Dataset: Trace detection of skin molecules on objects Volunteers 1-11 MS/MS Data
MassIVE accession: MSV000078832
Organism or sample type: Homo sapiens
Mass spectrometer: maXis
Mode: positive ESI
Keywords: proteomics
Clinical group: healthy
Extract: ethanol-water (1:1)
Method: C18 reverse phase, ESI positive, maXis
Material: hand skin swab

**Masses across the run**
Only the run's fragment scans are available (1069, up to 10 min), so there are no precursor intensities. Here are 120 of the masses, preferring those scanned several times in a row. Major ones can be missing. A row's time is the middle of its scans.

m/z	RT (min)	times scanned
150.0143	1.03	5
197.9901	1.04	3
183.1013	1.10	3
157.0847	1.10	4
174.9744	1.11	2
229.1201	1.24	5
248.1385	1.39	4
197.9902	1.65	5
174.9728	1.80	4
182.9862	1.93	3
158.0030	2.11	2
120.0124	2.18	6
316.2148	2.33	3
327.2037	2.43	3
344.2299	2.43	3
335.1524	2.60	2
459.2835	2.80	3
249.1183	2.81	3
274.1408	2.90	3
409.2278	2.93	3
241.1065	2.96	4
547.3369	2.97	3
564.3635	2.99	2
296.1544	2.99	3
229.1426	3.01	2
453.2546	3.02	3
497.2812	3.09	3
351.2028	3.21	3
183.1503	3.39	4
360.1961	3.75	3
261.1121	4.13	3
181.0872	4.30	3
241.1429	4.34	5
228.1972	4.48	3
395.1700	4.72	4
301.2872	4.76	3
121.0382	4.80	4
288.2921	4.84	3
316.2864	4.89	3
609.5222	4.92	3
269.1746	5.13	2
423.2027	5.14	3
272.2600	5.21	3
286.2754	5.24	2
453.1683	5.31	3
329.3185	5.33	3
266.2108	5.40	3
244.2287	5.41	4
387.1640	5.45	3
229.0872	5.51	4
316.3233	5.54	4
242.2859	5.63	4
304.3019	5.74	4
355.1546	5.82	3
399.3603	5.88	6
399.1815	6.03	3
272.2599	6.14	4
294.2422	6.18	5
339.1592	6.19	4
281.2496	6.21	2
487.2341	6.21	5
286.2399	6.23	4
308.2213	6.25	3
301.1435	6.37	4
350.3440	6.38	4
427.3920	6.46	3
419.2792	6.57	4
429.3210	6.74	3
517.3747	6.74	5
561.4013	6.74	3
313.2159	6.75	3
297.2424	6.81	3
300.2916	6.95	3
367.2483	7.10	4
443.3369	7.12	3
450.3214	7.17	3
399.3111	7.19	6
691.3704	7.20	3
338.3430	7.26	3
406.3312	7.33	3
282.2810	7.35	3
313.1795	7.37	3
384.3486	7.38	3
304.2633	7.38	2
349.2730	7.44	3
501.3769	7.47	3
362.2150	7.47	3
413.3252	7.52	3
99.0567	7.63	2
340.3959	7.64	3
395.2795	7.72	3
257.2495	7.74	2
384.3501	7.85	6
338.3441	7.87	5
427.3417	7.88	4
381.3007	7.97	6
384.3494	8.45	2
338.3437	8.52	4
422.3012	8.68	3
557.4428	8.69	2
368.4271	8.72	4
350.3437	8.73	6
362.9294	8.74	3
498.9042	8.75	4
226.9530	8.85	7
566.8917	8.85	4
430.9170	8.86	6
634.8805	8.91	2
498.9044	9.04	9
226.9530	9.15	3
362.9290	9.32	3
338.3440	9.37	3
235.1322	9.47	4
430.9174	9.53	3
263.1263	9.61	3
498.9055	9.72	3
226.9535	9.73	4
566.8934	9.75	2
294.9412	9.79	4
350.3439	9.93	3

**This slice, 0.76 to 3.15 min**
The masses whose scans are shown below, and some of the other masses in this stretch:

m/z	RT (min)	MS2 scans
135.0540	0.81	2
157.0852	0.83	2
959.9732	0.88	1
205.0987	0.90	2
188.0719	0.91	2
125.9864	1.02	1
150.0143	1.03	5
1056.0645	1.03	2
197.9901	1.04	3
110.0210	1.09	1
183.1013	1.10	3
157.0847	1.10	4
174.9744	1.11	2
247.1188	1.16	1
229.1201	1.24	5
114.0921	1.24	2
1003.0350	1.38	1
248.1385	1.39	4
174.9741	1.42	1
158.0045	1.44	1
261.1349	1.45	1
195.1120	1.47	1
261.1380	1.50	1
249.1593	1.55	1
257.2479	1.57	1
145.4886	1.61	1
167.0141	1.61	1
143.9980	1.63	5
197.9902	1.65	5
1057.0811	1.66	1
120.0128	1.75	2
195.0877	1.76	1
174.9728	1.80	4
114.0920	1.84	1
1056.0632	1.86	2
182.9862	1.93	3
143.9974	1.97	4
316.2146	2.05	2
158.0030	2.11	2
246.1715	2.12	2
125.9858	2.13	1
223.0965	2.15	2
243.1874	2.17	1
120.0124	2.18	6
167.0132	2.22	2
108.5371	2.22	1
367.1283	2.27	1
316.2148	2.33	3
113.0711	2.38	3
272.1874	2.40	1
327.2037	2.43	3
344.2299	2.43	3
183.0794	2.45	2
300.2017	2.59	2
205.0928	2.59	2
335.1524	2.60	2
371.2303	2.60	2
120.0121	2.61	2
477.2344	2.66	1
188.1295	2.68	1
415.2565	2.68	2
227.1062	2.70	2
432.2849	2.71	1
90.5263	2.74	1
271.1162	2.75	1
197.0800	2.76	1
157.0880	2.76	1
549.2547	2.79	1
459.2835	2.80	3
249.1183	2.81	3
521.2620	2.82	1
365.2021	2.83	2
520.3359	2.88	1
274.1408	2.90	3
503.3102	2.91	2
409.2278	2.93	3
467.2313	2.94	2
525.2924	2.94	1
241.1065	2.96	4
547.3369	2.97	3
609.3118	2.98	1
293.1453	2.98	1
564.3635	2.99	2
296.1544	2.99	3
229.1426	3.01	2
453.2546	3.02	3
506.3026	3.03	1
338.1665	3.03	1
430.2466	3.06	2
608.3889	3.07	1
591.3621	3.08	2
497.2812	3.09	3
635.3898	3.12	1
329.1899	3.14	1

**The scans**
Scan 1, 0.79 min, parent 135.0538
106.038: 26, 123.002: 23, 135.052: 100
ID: The ion is C5H8N2NaO+. Another ion of the same compound would help confirm this.

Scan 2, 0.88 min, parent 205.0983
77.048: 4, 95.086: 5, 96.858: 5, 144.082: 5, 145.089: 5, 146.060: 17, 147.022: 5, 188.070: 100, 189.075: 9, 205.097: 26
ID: Likely Tryptophan, NC(Cc1c[nH]c2ccccc12)C(=O)O (C11H12N2O2, [M+H]+). Likely class: Indoles and derivatives. A better scan would help confirm this.
Assigned peaks:
95.086 C7H11+
146.060 C9H8NO+ loss of C2H5NO
188.070 C11H10NO2+ loss of NH3
205.097 precursor
Ranked candidates for C11H12N2O2 [M+H]+:
Tryptophan, NC(Cc1c[nH]c2ccccc12)C(=O)O (0.79)
not listed (0.21)

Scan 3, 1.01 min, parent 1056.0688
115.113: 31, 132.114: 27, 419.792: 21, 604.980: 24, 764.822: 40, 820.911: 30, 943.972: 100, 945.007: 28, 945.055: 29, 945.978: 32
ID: Fragments with one fitting formula: 132.114 C5H14N3O+, 115.113 C7H15O+.

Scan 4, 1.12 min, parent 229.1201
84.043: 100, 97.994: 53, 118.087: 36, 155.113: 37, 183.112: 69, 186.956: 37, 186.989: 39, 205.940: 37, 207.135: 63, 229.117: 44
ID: C10H17N2O4+; most likely C10H16N2O4 as [M+H]+. No structure assigned. Much of the strong signal is not assigned to this ion.

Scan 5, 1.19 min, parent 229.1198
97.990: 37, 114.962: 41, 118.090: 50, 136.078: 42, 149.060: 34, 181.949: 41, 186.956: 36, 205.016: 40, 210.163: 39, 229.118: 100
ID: Best ion formula, uncertain: C10H17N2O4+. A better scan would help confirm this. Much of the strong signal is not assigned to this ion.

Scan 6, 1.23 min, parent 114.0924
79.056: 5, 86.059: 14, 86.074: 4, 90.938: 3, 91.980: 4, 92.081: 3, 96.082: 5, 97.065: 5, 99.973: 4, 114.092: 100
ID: C6H12NO+; most likely C6H11NO as [M+H]+. No structure assigned.

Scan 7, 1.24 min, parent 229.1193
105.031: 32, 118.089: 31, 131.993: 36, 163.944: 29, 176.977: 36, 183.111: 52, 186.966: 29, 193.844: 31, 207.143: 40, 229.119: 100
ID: Best ion formula, uncertain: C10H17N2O4+. A better scan would help confirm this. Much of the strong signal is not assigned to this ion.

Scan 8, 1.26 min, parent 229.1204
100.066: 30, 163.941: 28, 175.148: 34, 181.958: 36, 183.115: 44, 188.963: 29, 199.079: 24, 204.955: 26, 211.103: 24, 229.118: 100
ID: Best ion formula, uncertain: C10H17N2O4+. A better scan would help confirm this.

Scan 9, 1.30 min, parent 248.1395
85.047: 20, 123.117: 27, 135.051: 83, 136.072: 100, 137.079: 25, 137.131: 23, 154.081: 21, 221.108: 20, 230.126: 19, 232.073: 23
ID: Losses from the precursor: H2O to 230.126. Fragments with one fitting formula: 123.117 C9H15+.

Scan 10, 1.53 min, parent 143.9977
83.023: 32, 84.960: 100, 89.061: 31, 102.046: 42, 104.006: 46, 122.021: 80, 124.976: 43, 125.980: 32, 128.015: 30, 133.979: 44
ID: Reads as inorganic or metal-containing ion. A better scan would help confirm this.

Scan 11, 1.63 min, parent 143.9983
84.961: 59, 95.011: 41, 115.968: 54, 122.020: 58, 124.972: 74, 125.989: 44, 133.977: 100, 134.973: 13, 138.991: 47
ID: Reads as inorganic or metal-containing ion.

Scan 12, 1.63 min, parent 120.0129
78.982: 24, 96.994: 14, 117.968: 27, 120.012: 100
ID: Best ion formula, uncertain: C3H6NO2S+. A better scan would help confirm this.

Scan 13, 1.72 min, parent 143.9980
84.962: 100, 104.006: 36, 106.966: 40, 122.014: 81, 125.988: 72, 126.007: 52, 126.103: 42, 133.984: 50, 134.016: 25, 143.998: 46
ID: Reads as inorganic or metal-containing ion. A better scan would help confirm this.

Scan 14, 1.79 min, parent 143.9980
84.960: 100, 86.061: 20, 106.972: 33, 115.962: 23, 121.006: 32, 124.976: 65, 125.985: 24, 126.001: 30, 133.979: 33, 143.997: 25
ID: Reads as inorganic or metal-containing ion. A better scan would help confirm this.

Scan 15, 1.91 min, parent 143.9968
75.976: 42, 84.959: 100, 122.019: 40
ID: Reads as inorganic or metal-containing ion. A better scan would help confirm this.

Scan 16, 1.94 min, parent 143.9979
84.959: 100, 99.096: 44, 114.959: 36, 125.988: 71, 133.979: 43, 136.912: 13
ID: Reads as inorganic or metal-containing ion.

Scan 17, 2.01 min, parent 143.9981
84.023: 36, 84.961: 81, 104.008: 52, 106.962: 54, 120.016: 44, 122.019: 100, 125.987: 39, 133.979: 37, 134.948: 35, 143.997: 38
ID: Reads as inorganic or metal-containing ion. A better scan would help confirm this.

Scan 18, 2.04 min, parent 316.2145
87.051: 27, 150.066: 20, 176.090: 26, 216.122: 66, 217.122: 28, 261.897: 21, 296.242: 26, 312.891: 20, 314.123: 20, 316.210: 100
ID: Best ion formula, uncertain: C16H30NO5+. A better scan would help confirm this.

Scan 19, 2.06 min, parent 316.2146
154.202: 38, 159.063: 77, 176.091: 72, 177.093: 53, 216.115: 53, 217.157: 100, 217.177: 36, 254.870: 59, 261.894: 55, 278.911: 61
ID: Best ion formula, uncertain: C16H30NO5+.

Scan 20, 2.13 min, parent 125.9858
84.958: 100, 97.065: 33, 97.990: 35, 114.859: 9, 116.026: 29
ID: Losses from the precursor: CO to 97.990.

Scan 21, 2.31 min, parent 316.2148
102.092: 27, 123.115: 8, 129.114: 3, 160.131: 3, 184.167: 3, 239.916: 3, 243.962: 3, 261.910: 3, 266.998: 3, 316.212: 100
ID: Best ion formula, uncertain: C16H30NO5+. A better scan would help confirm this.
Assigned peaks:
102.092 C5H12NO+
316.212 precursor
Ranked candidates for C16H29NO5 [M+H]+:
COC(=O)CCC(=O)OCCN1C(C)(C)CC(O)CC1(C)C (0.21)
C=C(CC(=O)OC)OOCCN1C(C)(C)CC(O)CC1(C)C (0.04)
not listed (0.75)

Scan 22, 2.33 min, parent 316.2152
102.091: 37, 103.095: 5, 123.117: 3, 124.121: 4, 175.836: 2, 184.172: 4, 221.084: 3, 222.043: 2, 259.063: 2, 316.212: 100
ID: Best ion formula, uncertain: C16H30NO5+. A better scan would help confirm this.
Assigned peaks:
102.091 C5H12NO+
123.117 C9H15+
316.212 precursor
Ranked candidates for C16H29NO5 [M+H]+:
COC(=O)CCC(=O)OCCN1C(C)(C)CC(O)CC1(C)C (0.21)
C=C(CC(=O)OC)OOCCN1C(C)(C)CC(O)CC1(C)C (0.04)
not listed (0.75)

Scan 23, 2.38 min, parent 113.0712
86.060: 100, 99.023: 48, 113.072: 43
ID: C5H9N2O+; most likely C5H8N2O as [M+H]+. No structure assigned. A better scan would help confirm this.
Assigned peaks:
86.060 C4H8NO+ loss of HCN

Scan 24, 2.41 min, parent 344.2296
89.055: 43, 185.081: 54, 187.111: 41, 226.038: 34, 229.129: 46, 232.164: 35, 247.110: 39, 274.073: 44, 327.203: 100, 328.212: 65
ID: Best ion formula, uncertain: C14H34NO8+. Another ion of the same compound would help confirm this.

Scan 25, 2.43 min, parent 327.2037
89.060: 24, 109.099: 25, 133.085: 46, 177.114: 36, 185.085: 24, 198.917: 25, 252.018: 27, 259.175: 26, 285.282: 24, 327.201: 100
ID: [M+H]+ of C14H30O8; best candidate, uncertain: heptaethylene glycol, OCCOCCOCCOCCOCCOCCOCCO. Much of the strong signal is not assigned to this ion.

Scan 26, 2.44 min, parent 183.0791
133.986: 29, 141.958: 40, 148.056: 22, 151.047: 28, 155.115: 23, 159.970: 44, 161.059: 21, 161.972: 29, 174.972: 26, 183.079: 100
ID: Best ion formula, uncertain: C6H16O4P+. This spectrum alone may not be enough to confirm it. Much of the strong signal is not assigned to this ion.

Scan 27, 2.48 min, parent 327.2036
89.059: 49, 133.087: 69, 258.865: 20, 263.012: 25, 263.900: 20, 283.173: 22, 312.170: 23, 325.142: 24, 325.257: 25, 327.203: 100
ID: Likely heptaethylene glycol, OCCOCCOCCOCCOCCOCCOCCO (C14H30O8, [M+H]+).

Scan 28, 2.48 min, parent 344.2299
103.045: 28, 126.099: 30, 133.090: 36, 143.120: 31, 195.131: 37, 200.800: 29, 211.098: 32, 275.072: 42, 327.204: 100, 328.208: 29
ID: Elutes with scan 27, and the two masses fit one molecule, C14H30O8, as [M+H]+ there and [M+NH4]+ here. The ion is then C14H34NO8+.

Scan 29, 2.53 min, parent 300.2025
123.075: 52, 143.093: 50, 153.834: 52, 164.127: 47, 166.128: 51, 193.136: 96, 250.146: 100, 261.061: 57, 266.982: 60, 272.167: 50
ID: Fragments with one fitting formula: 164.127 C7H18NO3+.

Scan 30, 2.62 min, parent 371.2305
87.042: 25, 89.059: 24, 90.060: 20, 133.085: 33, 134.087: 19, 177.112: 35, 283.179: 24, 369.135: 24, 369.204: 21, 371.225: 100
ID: The ion is C16H35O9+. Much of the strong signal is not assigned to this ion.

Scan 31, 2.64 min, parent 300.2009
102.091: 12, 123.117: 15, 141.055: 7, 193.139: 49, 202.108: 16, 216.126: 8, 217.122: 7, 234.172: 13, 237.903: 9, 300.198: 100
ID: Fragments with one fitting formula: 123.117 C9H15+.

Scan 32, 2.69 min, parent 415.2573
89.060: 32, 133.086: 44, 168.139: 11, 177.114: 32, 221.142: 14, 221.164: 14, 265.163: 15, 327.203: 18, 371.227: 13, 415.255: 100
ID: Likely Nonaethylene glycol, OCCOCCOCCOCCOCCOCCOCCOCCOCCO (C18H38O10, [M+H]+).

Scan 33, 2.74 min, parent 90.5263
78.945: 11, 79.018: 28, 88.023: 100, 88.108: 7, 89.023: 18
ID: Not annotated.

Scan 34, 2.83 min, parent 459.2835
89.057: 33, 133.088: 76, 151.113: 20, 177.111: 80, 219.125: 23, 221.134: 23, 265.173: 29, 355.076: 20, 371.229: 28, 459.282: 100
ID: Likely decaethylene glycol, OCCOCCOCCOCCOCCOCCOCCOCCOCCOCCO (C20H42O11, [M+H]+). Much of the strong signal is not assigned to this ion.

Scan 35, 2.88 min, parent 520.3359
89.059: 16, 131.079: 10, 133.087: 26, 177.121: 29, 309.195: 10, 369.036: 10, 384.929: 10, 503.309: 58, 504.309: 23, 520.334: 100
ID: [M+NH4]+ of C22H46O12; probably undecaethylene glycol, OCCOCCOCCOCCOCCOCCOCCOCCOCCOCCOCCO or a near isomer.

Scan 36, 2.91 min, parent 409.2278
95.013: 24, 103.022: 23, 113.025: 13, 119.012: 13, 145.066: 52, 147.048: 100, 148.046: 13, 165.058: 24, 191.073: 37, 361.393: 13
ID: Fragments with one fitting formula: 95.013 C5H3O2+.

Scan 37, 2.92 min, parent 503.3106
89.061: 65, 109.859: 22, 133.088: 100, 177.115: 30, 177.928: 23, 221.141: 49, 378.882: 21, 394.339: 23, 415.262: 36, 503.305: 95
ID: Appears at about the same time as scan 35, and the two masses fit one molecule, C22H46O12, as [M+NH4]+ there and [M+H]+ here. That would make the ion C22H47O12+.

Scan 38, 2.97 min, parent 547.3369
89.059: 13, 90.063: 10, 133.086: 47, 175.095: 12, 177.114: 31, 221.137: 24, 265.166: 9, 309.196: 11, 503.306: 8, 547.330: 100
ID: [M+H]+ of C24H50O13; best candidate, uncertain: dodecaethylene glycol, OCCOCCOCCOCCOCCOCCOCCOCCOCCOCCOCCOCCO.

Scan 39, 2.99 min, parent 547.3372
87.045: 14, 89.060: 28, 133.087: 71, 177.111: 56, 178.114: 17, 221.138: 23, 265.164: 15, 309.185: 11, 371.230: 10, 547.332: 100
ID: [M+H]+ of C24H50O13; best candidate, uncertain: dodecaethylene glycol, OCCOCCOCCOCCOCCOCCOCCOCCOCCOCCOCCOCCO. Likely class: Organooxygen compounds.
Assigned peaks:
87.045 C4H7O2+
89.060 C4H9O2+
133.087 C6H13O3+
177.111 C8H17O4+
221.138 C10H21O5+
265.164 C12H25O6+
371.230 C16H35O9+
547.332 precursor
Ranked candidates for C24H50O13 [M+H]+:
dodecaethylene glycol, OCCOCCOCCOCCOCCOCCOCCOCCOCCOCCOCCOCCO (0.54)
OCCOCCOCCOCCOCCOCCCCOCCOCCOCCOCCOCCOO (0.14)
COC(COCCOCCOCCOCCOCCOCCOCCOCCOCCOCCO)OC (0.04)
not listed (0.28)

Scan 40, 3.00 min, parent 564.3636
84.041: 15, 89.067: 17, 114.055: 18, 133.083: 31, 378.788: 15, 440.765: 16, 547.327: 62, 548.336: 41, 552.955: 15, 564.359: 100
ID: Appears at about the same time as scan 38, and the two masses fit one molecule, C24H50O13, as [M+H]+ there and [M+NH4]+ here. So this ion is probably C24H54NO13+.

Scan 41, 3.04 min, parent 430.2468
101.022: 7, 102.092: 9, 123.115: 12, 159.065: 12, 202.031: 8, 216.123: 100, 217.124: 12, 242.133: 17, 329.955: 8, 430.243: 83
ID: Likely COC(=O)CCC(=O)OCCN1C(C)(C)CC(OC(=O)CCC(=O)OC)CC1(C)C (C21H35NO8, [M+H]+). A better scan would help confirm this.
Assigned peaks:
102.092 C5H12NO+
159.065 C7H11O4+ from *CCOC(=O)CCC(=O)OC
216.123 C10H18NO4+
430.243 precursor
Ranked candidates for C21H35NO8 [M+H]+:
COC(=O)CCC(=O)OCCN1C(C)(C)CC(OC(=O)CCC(=O)OC)CC1(C)C (0.72)
not listed (0.28)

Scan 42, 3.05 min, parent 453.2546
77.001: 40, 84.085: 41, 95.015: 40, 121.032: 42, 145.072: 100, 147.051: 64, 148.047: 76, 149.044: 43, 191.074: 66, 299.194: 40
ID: No annotation.

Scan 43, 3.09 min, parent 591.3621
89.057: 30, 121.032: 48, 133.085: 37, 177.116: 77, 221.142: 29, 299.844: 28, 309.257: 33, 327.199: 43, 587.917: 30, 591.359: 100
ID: Best ion formula, uncertain: C26H55O14+. A better scan would help confirm this. Much of the strong signal is not assigned to this ion.

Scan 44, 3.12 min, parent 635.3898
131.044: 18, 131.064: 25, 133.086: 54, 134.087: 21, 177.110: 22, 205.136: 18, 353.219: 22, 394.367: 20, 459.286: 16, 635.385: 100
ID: Best ion formula, uncertain: C28H59O15+. A better scan would help confirm this. Much of the strong signal is not assigned to this ion.

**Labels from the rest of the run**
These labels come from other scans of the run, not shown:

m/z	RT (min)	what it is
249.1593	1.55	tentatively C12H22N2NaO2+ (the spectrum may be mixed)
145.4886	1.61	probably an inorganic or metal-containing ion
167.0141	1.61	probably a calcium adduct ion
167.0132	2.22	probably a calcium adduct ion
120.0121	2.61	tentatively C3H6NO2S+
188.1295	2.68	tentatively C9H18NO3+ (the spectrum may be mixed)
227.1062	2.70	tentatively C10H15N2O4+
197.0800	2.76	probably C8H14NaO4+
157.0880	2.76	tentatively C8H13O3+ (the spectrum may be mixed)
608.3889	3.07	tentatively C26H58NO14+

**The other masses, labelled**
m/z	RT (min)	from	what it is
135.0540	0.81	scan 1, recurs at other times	probably C5H8N2NaO+ (perhaps background, or a peak's tail)
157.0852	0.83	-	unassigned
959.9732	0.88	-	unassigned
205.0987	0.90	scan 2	likely Tryptophan, C11H12N2O2 [M+H]+
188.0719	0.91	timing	probably [M+H-NH3]+ of the molecule that gives 205.0987 (likely Tryptophan)
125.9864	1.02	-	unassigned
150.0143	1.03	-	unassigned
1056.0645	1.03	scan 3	unassigned
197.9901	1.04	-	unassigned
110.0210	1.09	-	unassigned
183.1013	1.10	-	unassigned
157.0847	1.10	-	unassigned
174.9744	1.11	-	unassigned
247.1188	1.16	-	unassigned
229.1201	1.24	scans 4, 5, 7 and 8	probably C10H16N2O4 [M+H]+ (the spectrum may be mixed)
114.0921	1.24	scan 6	probably C6H11NO [M+H]+
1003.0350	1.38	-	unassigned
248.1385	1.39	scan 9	unassigned
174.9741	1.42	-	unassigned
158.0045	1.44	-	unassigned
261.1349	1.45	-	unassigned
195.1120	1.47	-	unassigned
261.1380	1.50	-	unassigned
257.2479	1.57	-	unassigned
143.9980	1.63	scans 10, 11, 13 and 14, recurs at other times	probably an inorganic or metal-containing ion (perhaps background, or a peak's tail)
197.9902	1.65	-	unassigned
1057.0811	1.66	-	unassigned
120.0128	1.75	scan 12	tentatively C3H6NO2S+
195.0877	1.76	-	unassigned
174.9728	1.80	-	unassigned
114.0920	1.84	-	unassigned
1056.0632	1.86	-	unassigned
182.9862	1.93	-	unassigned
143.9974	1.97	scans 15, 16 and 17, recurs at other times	probably an inorganic or metal-containing ion (perhaps background, or a peak's tail)
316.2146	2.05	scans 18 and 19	tentatively C16H30NO5+
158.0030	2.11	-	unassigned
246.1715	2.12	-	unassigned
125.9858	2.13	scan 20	unassigned
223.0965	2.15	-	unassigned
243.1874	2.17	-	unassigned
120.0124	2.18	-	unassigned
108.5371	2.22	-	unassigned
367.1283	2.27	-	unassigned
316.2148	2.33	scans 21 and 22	tentatively C16H30NO5+
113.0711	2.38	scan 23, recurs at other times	probably C5H8N2O [M+H]+ (perhaps background, or a peak's tail)
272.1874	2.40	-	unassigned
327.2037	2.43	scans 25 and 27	likely heptaethylene glycol, C14H30O8 [M+H]+, usually a lab contaminant
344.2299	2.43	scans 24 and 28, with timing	probably [M+NH4]+ of the molecule that gives 327.2037 (likely heptaethylene glycol), usually a lab contaminant
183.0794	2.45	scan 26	tentatively C6H16O4P+ (the spectrum may be mixed), in a PEG-type series, so probably a contaminant
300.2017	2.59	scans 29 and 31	unassigned
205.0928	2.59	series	likely a PEG-type polymer or detergent, one of a series with steps of C2H4O
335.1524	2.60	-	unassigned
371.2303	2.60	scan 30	probably C16H35O9+ (the spectrum may be mixed), in a PEG-type series, so probably a contaminant
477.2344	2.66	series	likely a PEG-type polymer or detergent, one of a series with steps of C2H4O
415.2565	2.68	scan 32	likely Nonaethylene glycol, C18H38O10 [M+H]+, usually a lab contaminant
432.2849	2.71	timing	probably [M+NH4]+ of the molecule that gives 415.2565 (likely Nonaethylene glycol), usually a lab contaminant
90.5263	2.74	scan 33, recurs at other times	unassigned (perhaps background, or a peak's tail)
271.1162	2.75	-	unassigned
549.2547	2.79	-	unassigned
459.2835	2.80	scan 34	likely decaethylene glycol, C20H42O11 [M+H]+ (the spectrum may be mixed), usually a lab contaminant
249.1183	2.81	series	likely a PEG-type polymer or detergent, one of a series with steps of C2H4O
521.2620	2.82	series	likely a PEG-type polymer or detergent, one of a series with steps of C2H4O
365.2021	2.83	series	likely a PEG-type polymer or detergent, one of a series with steps of C2H4O
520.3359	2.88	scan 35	likely undecaethylene glycol or an isomer, C22H46O12 [M+NH4]+, usually a lab contaminant
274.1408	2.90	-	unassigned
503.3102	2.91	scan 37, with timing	probably [M+H]+ of the molecule that gives 520.3359 (likely undecaethylene glycol or an isomer), usually a lab contaminant
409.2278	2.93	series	likely a PEG-type polymer or detergent, one of a series with steps of C2H4O
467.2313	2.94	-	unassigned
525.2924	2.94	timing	probably [M+Na]+ of the molecule that gives 520.3359 (likely undecaethylene glycol or an isomer), usually a lab contaminant
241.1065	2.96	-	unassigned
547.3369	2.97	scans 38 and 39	tentatively dodecaethylene glycol, C24H50O13 [M+H]+, usually a lab contaminant
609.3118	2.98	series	likely a PEG-type polymer or detergent, one of a series with steps of C2H4O
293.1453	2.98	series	likely a PEG-type polymer or detergent, one of a series with steps of C2H4O
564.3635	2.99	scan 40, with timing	probably [M+NH4]+ of the molecule that gives 547.3369 (tentatively dodecaethylene glycol), usually a lab contaminant
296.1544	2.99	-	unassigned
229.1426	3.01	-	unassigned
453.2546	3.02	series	likely a PEG-type polymer or detergent, one of a series with steps of C2H4O
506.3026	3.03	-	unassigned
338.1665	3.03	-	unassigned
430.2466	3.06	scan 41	likely COC(=O)CCC(=O)OCCN1C(C)(C)CC(OC(=O)CCC(=O)OC)CC1(C)C, C21H35NO8 [M+H]+, usually a lab contaminant
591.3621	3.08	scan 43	tentatively C26H55O14+ (the spectrum may be mixed), in a PEG-type series, so probably a contaminant
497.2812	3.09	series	likely a PEG-type polymer or detergent, one of a series with steps of C2H4O
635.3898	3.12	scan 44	tentatively C28H59O15+ (the spectrum may be mixed), in a PEG-type series, so probably a contaminant
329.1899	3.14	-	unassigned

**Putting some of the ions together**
- At 0.90 min, 2 masses probably come from one molecule, likely Tryptophan (C11H12N2O2): 205.0987 [M+H]+ and 188.0719 [M+H-NH3]+.
- At 2.43 min, 2 masses probably come from one molecule, likely heptaethylene glycol (C14H30O8), usually a lab contaminant: 327.2037 [M+H]+ and 344.2299 [M+NH4]+.
- At 2.68 min, 2 masses probably come from one molecule, likely Nonaethylene glycol (C18H38O10), usually a lab contaminant: 415.2565 [M+H]+ and 432.2849 [M+NH4]+.
- At 2.88 min, 3 masses probably come from one molecule, likely undecaethylene glycol or an isomer (C22H46O12), usually a lab contaminant: 520.3359 [M+NH4]+, 503.3102 [M+H]+ and 525.2924 [M+Na]+.
- At 2.97 min, 2 masses probably come from one molecule, tentatively dodecaethylene glycol (C24H50O13), usually a lab contaminant: 547.3369 [M+H]+ and 564.3635 [M+NH4]+.